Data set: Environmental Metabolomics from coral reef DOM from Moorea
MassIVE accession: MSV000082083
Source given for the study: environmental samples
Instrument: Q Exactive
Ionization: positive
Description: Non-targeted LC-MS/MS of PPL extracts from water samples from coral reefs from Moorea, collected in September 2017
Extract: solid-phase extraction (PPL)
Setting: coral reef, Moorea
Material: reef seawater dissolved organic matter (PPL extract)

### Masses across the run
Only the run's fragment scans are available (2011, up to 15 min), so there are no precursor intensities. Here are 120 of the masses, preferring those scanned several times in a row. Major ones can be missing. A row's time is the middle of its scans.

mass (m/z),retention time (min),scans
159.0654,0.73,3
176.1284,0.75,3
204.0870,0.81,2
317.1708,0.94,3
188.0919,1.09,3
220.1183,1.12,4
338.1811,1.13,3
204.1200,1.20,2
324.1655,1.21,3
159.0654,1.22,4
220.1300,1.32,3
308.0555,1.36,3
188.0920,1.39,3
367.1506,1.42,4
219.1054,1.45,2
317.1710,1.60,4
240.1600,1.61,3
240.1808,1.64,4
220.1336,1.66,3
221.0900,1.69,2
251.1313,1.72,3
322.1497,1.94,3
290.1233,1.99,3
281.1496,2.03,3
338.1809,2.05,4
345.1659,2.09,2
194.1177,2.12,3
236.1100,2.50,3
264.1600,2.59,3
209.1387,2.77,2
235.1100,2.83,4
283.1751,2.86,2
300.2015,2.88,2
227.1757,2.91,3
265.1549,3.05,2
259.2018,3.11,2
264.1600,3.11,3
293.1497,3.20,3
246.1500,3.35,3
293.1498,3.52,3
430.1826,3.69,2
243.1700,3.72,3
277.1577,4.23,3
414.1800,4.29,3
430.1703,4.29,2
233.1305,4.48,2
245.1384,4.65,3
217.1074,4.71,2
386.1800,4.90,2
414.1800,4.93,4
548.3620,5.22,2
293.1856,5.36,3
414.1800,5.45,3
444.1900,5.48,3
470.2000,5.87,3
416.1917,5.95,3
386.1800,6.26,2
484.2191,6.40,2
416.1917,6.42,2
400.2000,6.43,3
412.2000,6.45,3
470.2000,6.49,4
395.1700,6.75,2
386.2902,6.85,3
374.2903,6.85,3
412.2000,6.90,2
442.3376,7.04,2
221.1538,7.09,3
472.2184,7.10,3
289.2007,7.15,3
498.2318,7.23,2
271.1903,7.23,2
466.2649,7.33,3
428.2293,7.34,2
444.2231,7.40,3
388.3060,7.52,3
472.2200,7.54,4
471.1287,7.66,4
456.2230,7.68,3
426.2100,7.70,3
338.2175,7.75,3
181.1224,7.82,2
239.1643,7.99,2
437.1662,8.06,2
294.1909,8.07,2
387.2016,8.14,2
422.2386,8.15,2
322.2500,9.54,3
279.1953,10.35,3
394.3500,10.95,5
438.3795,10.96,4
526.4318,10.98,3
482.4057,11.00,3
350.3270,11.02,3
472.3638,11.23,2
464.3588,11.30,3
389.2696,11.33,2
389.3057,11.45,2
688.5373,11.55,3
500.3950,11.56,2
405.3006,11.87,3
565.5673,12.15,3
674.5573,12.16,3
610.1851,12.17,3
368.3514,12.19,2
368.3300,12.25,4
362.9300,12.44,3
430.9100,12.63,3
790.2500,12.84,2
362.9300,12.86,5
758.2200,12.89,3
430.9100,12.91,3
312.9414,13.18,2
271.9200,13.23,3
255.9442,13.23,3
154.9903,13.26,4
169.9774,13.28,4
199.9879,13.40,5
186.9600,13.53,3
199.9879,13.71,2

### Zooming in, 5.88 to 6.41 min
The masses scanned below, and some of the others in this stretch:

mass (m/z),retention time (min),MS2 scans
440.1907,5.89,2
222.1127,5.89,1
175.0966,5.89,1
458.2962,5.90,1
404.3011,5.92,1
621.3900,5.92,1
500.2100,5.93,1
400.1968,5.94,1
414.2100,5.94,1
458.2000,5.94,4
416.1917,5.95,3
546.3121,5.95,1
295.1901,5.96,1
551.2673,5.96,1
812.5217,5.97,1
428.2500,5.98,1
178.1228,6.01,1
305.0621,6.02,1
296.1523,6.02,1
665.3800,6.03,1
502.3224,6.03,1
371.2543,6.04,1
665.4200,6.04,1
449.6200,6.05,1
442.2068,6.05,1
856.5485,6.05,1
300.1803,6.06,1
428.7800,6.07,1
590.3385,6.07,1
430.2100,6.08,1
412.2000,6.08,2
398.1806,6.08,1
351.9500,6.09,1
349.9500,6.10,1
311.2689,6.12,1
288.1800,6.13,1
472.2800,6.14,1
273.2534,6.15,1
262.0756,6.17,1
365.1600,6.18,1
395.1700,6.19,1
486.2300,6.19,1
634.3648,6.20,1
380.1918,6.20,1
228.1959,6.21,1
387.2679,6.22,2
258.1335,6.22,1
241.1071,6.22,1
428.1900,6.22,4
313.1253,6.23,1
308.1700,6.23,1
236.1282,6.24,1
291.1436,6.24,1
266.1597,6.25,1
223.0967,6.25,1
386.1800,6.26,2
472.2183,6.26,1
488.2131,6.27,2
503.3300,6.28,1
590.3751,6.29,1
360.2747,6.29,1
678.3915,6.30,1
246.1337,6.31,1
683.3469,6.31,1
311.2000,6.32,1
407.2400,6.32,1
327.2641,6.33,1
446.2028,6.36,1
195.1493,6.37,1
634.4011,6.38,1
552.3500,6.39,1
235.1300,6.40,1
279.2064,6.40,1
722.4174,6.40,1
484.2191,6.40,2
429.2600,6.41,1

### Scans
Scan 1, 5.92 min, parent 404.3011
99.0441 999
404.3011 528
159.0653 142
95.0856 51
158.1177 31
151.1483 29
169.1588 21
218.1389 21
Formula only (level 4): ion C21H42NO6+; adduct uncertain.
Fragment ions:
  95.0856: C7H11+
  99.0441: C5H7O2+
  159.0653: C7H11O4+
  404.3011: C21H42NO6+ (precursor)

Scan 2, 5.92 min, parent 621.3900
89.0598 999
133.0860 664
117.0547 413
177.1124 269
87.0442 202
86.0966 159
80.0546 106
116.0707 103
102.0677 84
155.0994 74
Best ion formula, uncertain: C27H58NO14+. The selected precursor is its M+1 isotope peak.

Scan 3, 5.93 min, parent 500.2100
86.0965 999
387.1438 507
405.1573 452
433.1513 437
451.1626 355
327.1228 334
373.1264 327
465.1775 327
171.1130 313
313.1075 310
Fragments with one fitting formula: 171.1130 C8H15N2O2+, 86.0965 C5H12N+. Often a marker: 86.0965 (leucine or isoleucine immonium); isomers are possible. No confident formula. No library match.

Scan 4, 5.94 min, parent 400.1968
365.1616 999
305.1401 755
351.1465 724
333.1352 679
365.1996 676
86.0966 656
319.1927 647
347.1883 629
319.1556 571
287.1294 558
Composition C19H30NO8+; not identified further.

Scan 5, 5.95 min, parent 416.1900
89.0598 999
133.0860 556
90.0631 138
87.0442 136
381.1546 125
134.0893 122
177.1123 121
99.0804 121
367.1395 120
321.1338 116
Likely formula C19H26O9 ([M+NH4]+, ion C19H30NO9+).
Fragment ions:
  87.0442: C4H7O2+
  89.0598: C4H9O2+
  99.0804: C6H11O+
  133.0860: C6H13O3+
  177.1123: C8H17O4+
  321.1338: C17H21O6+
  367.1395: C18H23O8+
  381.1546: C19H25O8+ (H2O + NH3 lost)

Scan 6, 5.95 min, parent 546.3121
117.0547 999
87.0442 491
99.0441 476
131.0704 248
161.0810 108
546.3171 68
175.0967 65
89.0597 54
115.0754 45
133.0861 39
Likely formula C23H44O13 ([M+NH4]+, ion C23H48NO13+). Likely class: Carboxylic acids and derivatives.
Chance of each structure for C23H44O13 [M+NH4]+:
  COC(=O)CCOCCOCCOCCOCCOCCOCCOCCOCCOCCC(=O)O, p=18%
  COC(=O)CCOCCOCCOCCOCCOCCOCCOCCOCCOCC(=O)OC, p=6%
  something else, p=76%
Fragment ions:
  87.0442: C4H7O2+
  89.0597: C4H9O2+
  99.0441: C5H7O2+
  115.0754: C6H11O2+
  117.0547: C5H9O3+
  131.0704: C6H11O3+
  161.0810: C7H13O4+
  175.0967: C8H15O4+
  546.3171: C23H48NO13+ (precursor)

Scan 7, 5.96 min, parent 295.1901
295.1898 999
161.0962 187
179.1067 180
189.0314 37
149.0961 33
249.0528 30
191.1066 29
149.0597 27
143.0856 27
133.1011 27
Likely formula C17H26O4 ([M+H]+, ion C17H27O4+).
Fragment ions:
  133.1011: C10H13+
  143.0856: C11H11+
  149.0597: C9H9O2+
  149.0961: C10H13O+
  161.0962: C11H13O+
  179.1067: C11H15O2+
  191.1066: C12H15O2+
  295.1898: C17H27O4+ (precursor)

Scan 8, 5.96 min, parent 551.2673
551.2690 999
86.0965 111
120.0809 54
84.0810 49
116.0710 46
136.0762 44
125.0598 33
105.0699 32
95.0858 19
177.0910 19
Appears at about the same time as scan 6, and the two masses fit one molecule, C23H44O13, as [M+NH4]+ there and [M+Na]+ here. Going by this scan only: Fragments with one fitting formula: 136.0762 C8H10NO+, 125.0598 C7H9O2+, 120.0809 C8H10N+, 116.0710 C5H10NO2+, 105.0699 C8H9+, 95.0858 C7H11+, 86.0965 C5H12N+, 84.0810 C5H10N+. Often a marker: 136.0762 (tyrosine immonium), 120.0809 (phenylalanine immonium), 86.0965 (leucine or isoleucine immonium); isomers are possible. No confident formula. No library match.

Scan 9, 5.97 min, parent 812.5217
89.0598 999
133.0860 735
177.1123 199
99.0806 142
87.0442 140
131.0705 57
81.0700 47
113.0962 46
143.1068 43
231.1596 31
Likely formula C36H74O18 ([M+NH4]+, ion C36H78NO18+). Likely class: Organooxygen compounds.
Fragment ions:
  81.0700: C6H9+
  87.0442: C4H7O2+
  89.0598: C4H9O2+
  99.0806: C6H11O+
  113.0962: C7H13O+
  131.0705: C6H11O3+
  133.0860: C6H13O3+
  143.1068: C8H15O2+
  177.1123: C8H17O4+

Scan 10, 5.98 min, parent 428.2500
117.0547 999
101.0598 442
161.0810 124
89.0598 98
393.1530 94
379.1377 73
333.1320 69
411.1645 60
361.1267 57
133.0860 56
Best ion formula, uncertain: C18H38NO10+. A better scan would help confirm this.
Fragment ions:
  89.0598: C4H9O2+
  101.0598: C5H9O2+
  117.0547: C5H9O3+
  133.0860: C6H13O3+
  161.0810: C7H13O4+

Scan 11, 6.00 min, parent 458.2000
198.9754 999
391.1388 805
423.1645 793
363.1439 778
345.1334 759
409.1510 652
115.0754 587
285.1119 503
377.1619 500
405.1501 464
Fragments with one fitting formula: 115.0754 C6H11O2+. No confident formula. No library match.

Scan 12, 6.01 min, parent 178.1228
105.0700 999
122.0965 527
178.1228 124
Tentatively N-Phenethylpropionamide, CCC(=O)NCCc1ccccc1 (C11H15NO, [M+H]+). Likely class: Benzene and substituted derivatives.
Chance of each structure for C11H15NO [M+H]+:
  N-Phenethylpropionamide, CCC(=O)NCCc1ccccc1, p=56%
  something else, p=44%
Fragment ions:
  105.0700: C8H9+ (C3H7NO lost)
  122.0965: C8H12N+ (C3H4O lost)
  178.1228: C11H16NO+ (precursor)

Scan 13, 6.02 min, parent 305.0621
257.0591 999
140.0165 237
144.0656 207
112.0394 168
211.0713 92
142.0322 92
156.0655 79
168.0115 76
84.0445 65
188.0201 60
Composition C11H17N2O4S2+; not identified further.
Fragment ions:
  84.0445: C4H6NO+
  112.0394: C5H6NO2+
  140.0165: C6H6NOS+
  142.0322: C6H8NOS+
  144.0656: C6H10NO3+
  156.0655: C7H10NO3+
  168.0115: C7H6NO2S+
  188.0201: C7H10NOS2+
  211.0713: C9H11N2O4+ (C2H6S2 lost)
  257.0591: C10H13N2O4S+ (CH4S lost)

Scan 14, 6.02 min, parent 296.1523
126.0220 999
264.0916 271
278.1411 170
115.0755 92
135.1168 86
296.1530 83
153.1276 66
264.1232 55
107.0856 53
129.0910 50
Likely formula C12H25NO5S ([M+H]+, ion C12H26NO5S+). Likely class: Fatty Acyls. A better scan would help confirm this.
Fragment ions:
  107.0856: C8H11+
  115.0755: C6H11O2+
  126.0220: C2H8NO3S+
  129.0910: C7H13O2+
  135.1168: C10H15+
  153.1276: C10H17O+
  296.1530: C12H26NO5S+ (precursor)

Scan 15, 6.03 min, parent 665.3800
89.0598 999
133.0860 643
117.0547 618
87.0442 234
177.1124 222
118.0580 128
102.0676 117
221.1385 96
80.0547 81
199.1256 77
Best ion formula, uncertain: C28H58NO16+. The selected precursor is its M+1 isotope peak.

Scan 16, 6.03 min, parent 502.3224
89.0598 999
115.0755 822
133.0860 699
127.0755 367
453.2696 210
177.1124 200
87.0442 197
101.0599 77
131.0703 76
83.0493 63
Likely formula C22H44O11 ([M+NH4]+, ion C22H48NO11+). Likely class: Organooxygen compounds.
Fragment ions:
  83.0493: C5H7O+
  87.0442: C4H7O2+
  89.0598: C4H9O2+
  101.0599: C5H9O2+
  115.0755: C6H11O2+
  127.0755: C7H11O2+
  131.0703: C6H11O3+
  133.0860: C6H13O3+
  177.1124: C8H17O4+
  453.2696: C21H41O10+

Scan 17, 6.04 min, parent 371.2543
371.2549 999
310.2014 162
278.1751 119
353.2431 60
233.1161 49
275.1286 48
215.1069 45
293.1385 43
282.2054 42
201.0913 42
Neutral losses: H2O to 353.2431. Tentative formulas, best first: C19H35N2O5+, score 0.81. Top candidate: [M+H]+ of C19H34N2O5. Under C19H35N2O5+: assigned product ions: 353.2431 C19H33N2O4+, 310.2014 C17H28NO4+, 278.1751 C16H24NO3+, 201.0913 C13H13O2+. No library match.

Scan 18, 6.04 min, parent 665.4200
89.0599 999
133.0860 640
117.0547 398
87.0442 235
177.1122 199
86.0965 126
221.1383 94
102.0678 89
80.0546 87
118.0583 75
Fragments with one fitting formula: 133.0860 C6H13O3+, 117.0547 C5H9O3+, 89.0599 C4H9O2+, 87.0442 C4H7O2+, 86.0965 C5H12N+. Often a marker: 133.0860 (polyethylene glycol unit), 89.0599 (polyethylene glycol unit); isomers are possible. No confident formula. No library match.

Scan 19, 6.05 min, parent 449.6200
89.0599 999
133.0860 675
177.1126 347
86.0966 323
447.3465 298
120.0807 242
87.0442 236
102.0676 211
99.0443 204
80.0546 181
Fragments with one fitting formula: 133.0860 C6H13O3+, 120.0807 C8H10N+, 99.0443 C5H7O2+, 89.0599 C4H9O2+, 87.0442 C4H7O2+, 86.0966 C5H12N+. Often a marker: 133.0860 (polyethylene glycol unit), 120.0807 (phenylalanine immonium), 89.0599 (polyethylene glycol unit); isomers are possible. No confident formula. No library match.

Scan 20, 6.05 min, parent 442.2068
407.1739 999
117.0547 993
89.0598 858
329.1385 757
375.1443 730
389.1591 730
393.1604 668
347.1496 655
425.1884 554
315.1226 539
Likely formula C21H28O9 ([M+NH4]+, ion C21H32NO9+).
Fragment ions:
  89.0598: C4H9O2+
  117.0547: C5H9O3+
  315.1226: C18H19O5+
  329.1385: C19H21O5+
  347.1496: C19H23O6+
  375.1443: C20H23O7+
  389.1591: C21H25O7+ (2 H2O + NH3 lost)

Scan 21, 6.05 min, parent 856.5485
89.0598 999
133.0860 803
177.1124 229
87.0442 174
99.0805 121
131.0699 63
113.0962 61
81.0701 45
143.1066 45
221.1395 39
Best ion formula, uncertain: C38H82NO19+. Likely class: Organooxygen compounds.
Chance of each structure for C38H78O19 [M+NH4]+:
  CCC(CO)(COCCOCCOCCOCCOCCOCCOCCOCCO)COCCOCCOCCOCCOCCOCCOCCOCCO (in silico), p=8%
  OCCOCCOCCOCCOCCOCCOCCOCCOCCCCOCCOCCOCCOCCOCCOCCOCCOCCOCCO, p=4%
  something else, p=88%
Fragment ions:
  81.0701: C6H9+
  87.0442: C4H7O2+
  89.0598: C4H9O2+
  99.0805: C6H11O+
  113.0962: C7H13O+
  131.0699: C6H11O3+
  133.0860: C6H13O3+
  143.1066: C8H15O2+
  177.1124: C8H17O4+

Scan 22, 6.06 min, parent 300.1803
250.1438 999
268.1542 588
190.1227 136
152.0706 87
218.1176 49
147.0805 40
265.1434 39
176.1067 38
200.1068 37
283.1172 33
Composition C15H26NO5+; not identified further.
Fragment ions:
  152.0706: C8H10NO2+
  190.1227: C12H16NO+
  218.1176: C13H16NO2+
  250.1438: C14H20NO3+
  268.1542: C14H22NO4+ (CH4O lost)

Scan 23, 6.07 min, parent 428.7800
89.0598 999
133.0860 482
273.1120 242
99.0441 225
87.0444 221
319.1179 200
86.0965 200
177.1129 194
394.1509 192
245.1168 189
Fragments with one fitting formula: 133.0860 C6H13O3+, 99.0441 C5H7O2+, 89.0598 C4H9O2+, 87.0444 C4H7O2+, 86.0965 C5H12N+. Often a marker: 133.0860 (polyethylene glycol unit), 89.0598 (polyethylene glycol unit), 86.0965 (leucine or isoleucine immonium); isomers are possible. No confident formula. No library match.

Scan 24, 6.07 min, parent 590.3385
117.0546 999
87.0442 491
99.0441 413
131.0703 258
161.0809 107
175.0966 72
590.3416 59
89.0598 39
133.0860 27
Likely formula C25H48O14 ([M+NH4]+, ion C25H52NO14+). Likely class: Carboxylic acids and derivatives.
Chance of each structure for C25H48O14 [M+NH4]+:
  COC(=O)CCOCCOCCOCCOCCOCCOCCOCCOCCOCCOCCC(=O)O, p=26%
  CC(=O)OCCOCCOCCOCCOCCOCCOCCOCCOCCOCCOCCC(=O)O, p=5%
  COC(=O)CCOCCOCCOCCOCCOCCOCCOCCOCCOCCOCC(=O)OC, p=3%
  something else, p=66%
Fragment ions:
  87.0442: C4H7O2+
  99.0441: C5H7O2+
  117.0546: C5H9O3+
  131.0703: C6H11O3+
  161.0809: C7H13O4+
  175.0966: C8H15O4+
  590.3416: C25H52NO14+ (precursor)

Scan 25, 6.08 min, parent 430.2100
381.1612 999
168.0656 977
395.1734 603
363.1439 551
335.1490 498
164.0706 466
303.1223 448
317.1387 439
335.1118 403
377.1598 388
Neutral losses: H2O + NH3 to 395.1734. Fragments with one fitting formula: 168.0656 C8H10NO3+. No confident formula. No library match.

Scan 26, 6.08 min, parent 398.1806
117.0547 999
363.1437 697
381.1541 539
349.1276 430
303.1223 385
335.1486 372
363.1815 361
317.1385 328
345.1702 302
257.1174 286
Likely formula C19H24O8 ([M+NH4]+, ion C19H28NO8+).
Fragment ions:
  117.0547: C5H9O3+
  257.1174: C16H17O3+
  303.1223: C17H19O5+
  317.1385: C18H21O5+
  335.1486: C18H23O6+ (CH5NO2 lost)
  349.1276: C18H21O7+
  363.1437: C19H23O7+ (H2O + NH3 lost)
  381.1541: C19H25O8+ (NH3 lost)

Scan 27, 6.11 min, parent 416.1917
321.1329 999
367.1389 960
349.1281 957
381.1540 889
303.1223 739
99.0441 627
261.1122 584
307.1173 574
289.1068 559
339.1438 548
Likely formula C19H26O9 ([M+NH4]+, ion C19H30NO9+).
Fragment ions:
  99.0441: C5H7O2+
  289.1068: C16H17O5+
  303.1223: C17H19O5+
  307.1173: C16H19O6+
  321.1329: C17H21O6+
  339.1438: C17H23O7+ (C2H7NO2 lost)
  349.1281: C18H21O7+
  367.1389: C18H23O8+
  381.1540: C19H25O8+ (H2O + NH3 lost)

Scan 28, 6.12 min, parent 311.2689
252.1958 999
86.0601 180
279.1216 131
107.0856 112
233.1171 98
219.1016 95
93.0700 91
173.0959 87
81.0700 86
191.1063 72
Composition C18H35N2O2+; not identified further. A better scan would help confirm this.
Fragment ions:
  81.0700: C6H9+
  86.0601: C4H8NO+
  93.0700: C7H9+
  107.0856: C8H11+
  252.1958: C15H26NO2+ (C3H9N lost)

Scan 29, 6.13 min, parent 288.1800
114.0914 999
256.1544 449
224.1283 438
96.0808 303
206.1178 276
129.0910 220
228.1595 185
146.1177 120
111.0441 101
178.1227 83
Likely formula C14H25NO5 ([M+H]+, ion C14H26NO5+). Likely class: Fatty Acyls.
Chance of each structure for C14H25NO5 [M+H]+:
  COC(=O)CCCCCNC(=O)CCCCCC(=O)O (in silico), p=10%
  COC(=O)CCCCCNC(=O)CCCCC(=O)OC (in silico), p=5%
  something else, p=85%
Fragment ions:
  96.0808: C6H10N+
  111.0441: C6H7O2+
  114.0914: C6H12NO+
  129.0910: C7H13O2+
  146.1177: C7H16NO2+
  178.1227: C11H16NO+
  206.1178: C12H16NO2+
  224.1283: C12H18NO3+
  228.1595: C12H22NO3+ (C2H4O2 lost)
  256.1544: C13H22NO4+ (CH4O lost)

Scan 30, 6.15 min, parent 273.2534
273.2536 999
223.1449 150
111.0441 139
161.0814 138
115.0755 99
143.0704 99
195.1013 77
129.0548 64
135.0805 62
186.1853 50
Fragments with one fitting formula: 115.0755 C6H11O2+. No confident formula. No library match.

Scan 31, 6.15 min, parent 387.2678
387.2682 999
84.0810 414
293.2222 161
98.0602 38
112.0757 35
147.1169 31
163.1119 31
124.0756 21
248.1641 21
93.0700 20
Tentative formulas, best first: C20H39N2O3S+, score 0.58. Top candidate: [M+H]+ of C20H38N2O3S. Under C20H39N2O3S+: assigned product ions: 293.2222 C17H29N2O2+, 163.1119 C11H15O+, 147.1169 C11H15+, 124.0756 C7H10NO+, 112.0757 C6H10NO+, 98.0602 C5H8NO+, 93.0700 C7H9+, 84.0810 C5H10N+. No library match.

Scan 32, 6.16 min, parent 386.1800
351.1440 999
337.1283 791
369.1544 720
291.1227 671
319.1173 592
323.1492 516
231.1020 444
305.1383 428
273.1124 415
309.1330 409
Likely formula C18H24O8 ([M+NH4]+, ion C18H28NO8+).
Fragment ions:
  273.1124: C16H17O4+
  291.1227: C16H19O5+
  305.1383: C17H21O5+
  309.1330: C16H21O6+ (C2H7NO2 lost)
  319.1173: C17H19O6+
  323.1492: C17H23O6+ (CH5NO2 lost)
  337.1283: C17H21O7+
  351.1440: C18H23O7+ (H2O + NH3 lost)
  369.1544: C18H25O8+ (NH3 lost)

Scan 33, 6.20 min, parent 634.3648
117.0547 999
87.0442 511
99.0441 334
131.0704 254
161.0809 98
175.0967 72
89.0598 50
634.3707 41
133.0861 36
Likely formula C27H52O15 ([M+NH4]+, ion C27H56NO15+). Likely class: Carboxylic acids and derivatives.
Chance of each structure for C27H52O15 [M+NH4]+:
  COC(=O)CCOCCOCCOCCOCCOCCOCCOCCOCCOCCOCCOCCC(=O)O, p=23%
  COC(=O)CCOCCOCCOCCOCCOCCOCCOCCOCCOCCOCCOCC(=O)OC, p=20%
  CC(=O)OCCOCCOCCOCCOCCOCCOCCOCCOCCOCCOCCOCCC(=O)O, p=6%
  something else, p=51%
Fragment ions:
  87.0442: C4H7O2+
  89.0598: C4H9O2+
  99.0441: C5H7O2+
  117.0547: C5H9O3+
  131.0704: C6H11O3+
  161.0809: C7H13O4+
  175.0967: C8H15O4+
  634.3707: C27H56NO15+ (precursor)

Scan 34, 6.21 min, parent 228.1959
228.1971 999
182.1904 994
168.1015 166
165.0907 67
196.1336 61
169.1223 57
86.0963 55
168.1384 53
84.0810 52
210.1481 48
Likely formula C13H25NO2 ([M+H]+, ion C13H26NO2+). Likely class: Carboxylic acids and derivatives.
Fragment ions:
  84.0810: C5H10N+
  86.0963: C5H12N+
  168.1384: C10H18NO+ (C3H8O lost)
  169.1223: C10H17O2+ (C3H9N lost)
  182.1904: C12H24N+ (CH2O2 lost)
  228.1971: C13H26NO2+ (precursor)

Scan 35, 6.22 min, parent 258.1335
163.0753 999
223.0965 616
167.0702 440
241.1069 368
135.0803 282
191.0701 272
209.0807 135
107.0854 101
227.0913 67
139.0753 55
Composition C12H20NO5+; not identified further.
Fragment ions:
  107.0854: C8H11+
  135.0803: C9H11O+
  139.0753: C8H11O2+
  163.0753: C10H11O2+
  167.0702: C9H11O3+ (C3H9NO2 lost)
  191.0701: C11H11O3+
  209.0807: C11H13O4+
  223.0965: C12H15O4+ (H2O + NH3 lost)
  227.0913: C11H15O5+ (CH5N lost)
  241.1069: C12H17O5+ (NH3 lost)

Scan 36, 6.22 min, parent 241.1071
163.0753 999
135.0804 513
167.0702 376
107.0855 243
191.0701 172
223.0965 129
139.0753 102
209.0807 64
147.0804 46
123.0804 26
Composition C12H17O5+; not identified further.
Fragment ions:
  107.0855: C8H11+
  135.0804: C9H11O+
  139.0753: C8H11O2+
  147.0804: C10H11O+ (C2H6O4 lost)
  163.0753: C10H11O2+ (C2H6O3 lost)
  167.0702: C9H11O3+ (C3H6O2 lost)
  191.0701: C11H11O3+
  209.0807: C11H13O4+ (CH4O lost)
  223.0965: C12H15O4+ (H2O lost)

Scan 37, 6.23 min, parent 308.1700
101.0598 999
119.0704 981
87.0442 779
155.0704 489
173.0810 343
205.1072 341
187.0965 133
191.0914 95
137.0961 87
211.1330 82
Tentatively COC(=O)CC(C)OC(=O)CC(C)OC(=O)CC(C)O (C13H22O7, [M+NH4]+). Likely class: Carboxylic acids and derivatives.
Chance of each structure for C13H22O7 [M+NH4]+:
  COC(=O)CC(C)OC(=O)CC(C)OC(=O)CC(C)O, p=51%
  something else, p=49%
Fragment ions:
  87.0442: C4H7O2+
  101.0598: C5H9O2+
  119.0704: C5H11O3+
  137.0961: C9H13O+
  155.0704: C8H11O3+
  173.0810: C8H13O4+
  187.0965: C9H15O4+
  191.0914: C8H15O5+
  205.1072: C9H17O5+
  211.1330: C12H19O3+

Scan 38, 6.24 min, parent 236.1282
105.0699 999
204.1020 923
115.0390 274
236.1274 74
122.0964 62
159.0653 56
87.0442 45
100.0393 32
Likely formula C13H17NO3 ([M+H]+, ion C13H18NO3+). Likely class: Fatty Acyls.
Chance of each structure for C13H17NO3 [M+H]+:
  methyl 4-oxo-4-(2-phenylethylamino)butanoate, COC(=O)CCC(=O)NCCc1ccccc1 (in silico), p=14%
  5-oxo-5-(2-phenylethylamino)pentanoic acid, O=C(O)CCCC(=O)NCCc1ccccc1, p=5%
  something else, p=81%
Fragment ions:
  87.0442: C4H7O2+
  105.0699: C8H9+
  115.0390: C5H7O3+
  122.0964: C8H12N+
  204.1020: C12H14NO2+ (CH4O lost)
  236.1274: C13H18NO3+ (precursor)

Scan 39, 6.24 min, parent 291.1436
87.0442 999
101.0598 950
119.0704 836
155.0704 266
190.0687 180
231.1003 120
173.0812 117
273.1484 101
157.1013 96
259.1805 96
Elutes with scan 37, and together they fit one molecule, C13H22O7, as [M+NH4]+ there and [M+H]+ here. So this ion is probably C13H23O7+.
Fragment ions:
  87.0442: C4H7O2+
  101.0598: C5H9O2+
  119.0704: C5H11O3+
  155.0704: C8H11O3+
  157.1013: C12H13+
  173.0812: C8H13O4+

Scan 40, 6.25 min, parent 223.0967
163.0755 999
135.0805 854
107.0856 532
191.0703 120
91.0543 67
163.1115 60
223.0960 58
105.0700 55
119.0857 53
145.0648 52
Composition C12H15O4+; not identified further.
Fragment ions:
  91.0543: C7H7+
  105.0700: C8H9+
  107.0856: C8H11+
  119.0857: C9H11+
  135.0805: C9H11O+ (C3H4O3 lost)
  145.0648: C10H9O+ (C2H6O3 lost)
  163.0755: C10H11O2+ (C2H4O2 lost)
  191.0703: C11H11O3+ (CH4O lost)
  223.0960: C12H15O4+ (precursor)

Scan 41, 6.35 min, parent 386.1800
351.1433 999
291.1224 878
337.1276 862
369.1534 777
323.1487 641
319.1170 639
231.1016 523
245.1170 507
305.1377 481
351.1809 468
Likely formula C18H24O8 ([M+NH4]+, ion C18H28NO8+).
Fragment ions:
  245.1170: C15H17O3+
  291.1224: C16H19O5+
  305.1377: C17H21O5+
  319.1170: C17H19O6+
  323.1487: C17H23O6+ (CH5NO2 lost)
  337.1276: C17H21O7+
  351.1433: C18H23O7+ (H2O + NH3 lost)

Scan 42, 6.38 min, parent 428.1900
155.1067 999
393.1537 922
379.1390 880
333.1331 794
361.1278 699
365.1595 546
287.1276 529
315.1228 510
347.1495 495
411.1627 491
Likely formula C20H26O9 ([M+NH4]+, ion C20H30NO9+).
Fragment ions:
  155.1067: C9H15O2+
  287.1276: C17H19O4+
  315.1228: C18H19O5+
  333.1331: C18H21O6+
  347.1495: C19H23O6+
  361.1278: C19H21O7+
  365.1595: C19H25O7+ (CH5NO2 lost)
  379.1390: C19H23O8+
  393.1537: C20H25O8+ (H2O + NH3 lost)

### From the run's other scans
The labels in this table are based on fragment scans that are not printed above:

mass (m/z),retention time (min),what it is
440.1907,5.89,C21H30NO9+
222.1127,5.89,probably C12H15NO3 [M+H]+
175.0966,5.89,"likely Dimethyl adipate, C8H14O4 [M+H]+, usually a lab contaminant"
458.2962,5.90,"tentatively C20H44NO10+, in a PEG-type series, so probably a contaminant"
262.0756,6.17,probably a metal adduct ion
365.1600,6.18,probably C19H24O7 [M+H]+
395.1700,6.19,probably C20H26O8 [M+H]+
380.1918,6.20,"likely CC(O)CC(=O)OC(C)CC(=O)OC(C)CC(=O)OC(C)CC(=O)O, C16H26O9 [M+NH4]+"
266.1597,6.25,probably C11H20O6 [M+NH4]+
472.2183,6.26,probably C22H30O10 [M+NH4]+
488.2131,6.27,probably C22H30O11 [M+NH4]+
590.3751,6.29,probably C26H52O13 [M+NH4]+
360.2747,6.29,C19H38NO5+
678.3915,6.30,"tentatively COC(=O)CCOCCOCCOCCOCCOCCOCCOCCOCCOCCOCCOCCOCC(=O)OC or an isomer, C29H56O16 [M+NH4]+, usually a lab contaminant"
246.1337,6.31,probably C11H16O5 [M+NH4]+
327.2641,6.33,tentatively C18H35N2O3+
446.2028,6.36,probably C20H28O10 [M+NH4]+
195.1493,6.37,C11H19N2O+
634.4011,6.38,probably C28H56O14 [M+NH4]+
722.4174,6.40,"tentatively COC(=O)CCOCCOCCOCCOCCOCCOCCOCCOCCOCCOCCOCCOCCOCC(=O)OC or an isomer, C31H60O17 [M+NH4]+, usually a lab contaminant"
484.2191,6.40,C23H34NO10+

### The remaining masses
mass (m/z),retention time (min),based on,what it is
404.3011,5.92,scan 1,C21H42NO6+
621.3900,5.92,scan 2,perhaps an isotope peak of C27H58NO14+
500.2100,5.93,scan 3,unknown
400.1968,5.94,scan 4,probably C19H30NO8+
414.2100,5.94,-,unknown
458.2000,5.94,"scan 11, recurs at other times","unknown (perhaps background, or a peak's tail)"
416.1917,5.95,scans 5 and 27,probably C19H26O9 [M+NH4]+
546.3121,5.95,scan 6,"probably C23H44O13 [M+NH4]+, in a PEG-type series, so probably a contaminant"
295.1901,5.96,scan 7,probably C17H26O4 [M+H]+
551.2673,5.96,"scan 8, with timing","probably [M+Na]+ of the molecule that gives 546.3121 (C23H44O13), in a PEG-type series, so probably a contaminant"
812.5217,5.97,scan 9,"probably C36H74O18 [M+NH4]+, in a PEG-type series, so probably a contaminant"
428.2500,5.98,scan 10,tentatively C18H38NO10+
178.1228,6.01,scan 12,"tentatively N-Phenethylpropionamide, C11H15NO [M+H]+"
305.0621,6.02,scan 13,C11H17N2O4S2+
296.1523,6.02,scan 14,probably C12H25NO5S [M+H]+
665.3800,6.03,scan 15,perhaps an isotope peak of C28H58NO16+
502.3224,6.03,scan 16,"probably C22H44O11 [M+NH4]+, in a PEG-type series, so probably a contaminant"
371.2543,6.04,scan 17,unknown
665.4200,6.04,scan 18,unknown
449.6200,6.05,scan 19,unknown
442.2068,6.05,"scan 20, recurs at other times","probably C21H28O9 [M+NH4]+ (perhaps background, or a peak's tail)"
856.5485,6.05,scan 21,"tentatively C38H82NO19+, in a PEG-type series, so probably a contaminant"
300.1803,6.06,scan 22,C15H26NO5+
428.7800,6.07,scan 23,unknown
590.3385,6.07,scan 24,"probably C25H48O14 [M+NH4]+, in a PEG-type series, so probably a contaminant"
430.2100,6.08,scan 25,unknown
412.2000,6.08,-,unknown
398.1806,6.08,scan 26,probably C19H24O8 [M+NH4]+
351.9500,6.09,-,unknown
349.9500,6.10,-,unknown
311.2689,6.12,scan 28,probably C18H35N2O2+
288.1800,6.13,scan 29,probably C14H25NO5 [M+H]+
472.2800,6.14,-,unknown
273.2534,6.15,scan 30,unknown
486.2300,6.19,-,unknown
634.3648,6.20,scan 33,"probably C27H52O15 [M+NH4]+, in a PEG-type series, so probably a contaminant"
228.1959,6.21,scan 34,probably C13H25NO2 [M+H]+
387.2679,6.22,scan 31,unknown
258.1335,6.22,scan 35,C12H20NO5+
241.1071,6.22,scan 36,C12H17O5+
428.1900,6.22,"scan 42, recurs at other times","probably C20H26O9 [M+NH4]+ (perhaps background, or a peak's tail)"
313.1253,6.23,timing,probably [M+Na]+ of the molecule that gives 308.1700 (tentatively COC(=O)CC(C)OC(=O)CC(C)OC(=O)CC(C)O)
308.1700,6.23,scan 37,"tentatively COC(=O)CC(C)OC(=O)CC(C)OC(=O)CC(C)O, C13H22O7 [M+NH4]+"
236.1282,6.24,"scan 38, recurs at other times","probably C13H17NO3 [M+H]+ (perhaps background, or a peak's tail)"
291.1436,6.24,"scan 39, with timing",probably [M+H]+ of the molecule that gives 308.1700 (tentatively COC(=O)CC(C)OC(=O)CC(C)OC(=O)CC(C)O)
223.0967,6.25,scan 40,C12H15O4+
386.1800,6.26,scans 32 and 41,probably C18H24O8 [M+NH4]+
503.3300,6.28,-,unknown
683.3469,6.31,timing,"probably [M+Na]+ of the molecule that gives 678.3915 (C29H56O16), usually a lab contaminant"
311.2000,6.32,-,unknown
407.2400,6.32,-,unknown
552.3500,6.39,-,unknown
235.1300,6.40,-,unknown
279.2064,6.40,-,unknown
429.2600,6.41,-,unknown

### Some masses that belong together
- At 5.95 min, 2 masses probably come from one molecule, C23H44O13, in a PEG-type series, so probably a contaminant: 546.3121 [M+NH4]+ and 551.2673 [M+Na]+.
- At 6.23 min, 3 masses probably come from one molecule, tentatively COC(=O)CC(C)OC(=O)CC(C)OC(=O)CC(C)O (C13H22O7): 308.1700 [M+NH4]+, 291.1436 [M+H]+ and 313.1253 [M+Na]+.
- At 6.30 min, 2 masses probably come from one molecule, tentatively COC(=O)CCOCCOCCOCCOCCOCCOCCOCCOCCOCCOCCOCCOCC(=O)OC or an isomer (C29H56O16), usually a lab contaminant: 678.3915 [M+NH4]+ and 683.3469 [M+Na]+.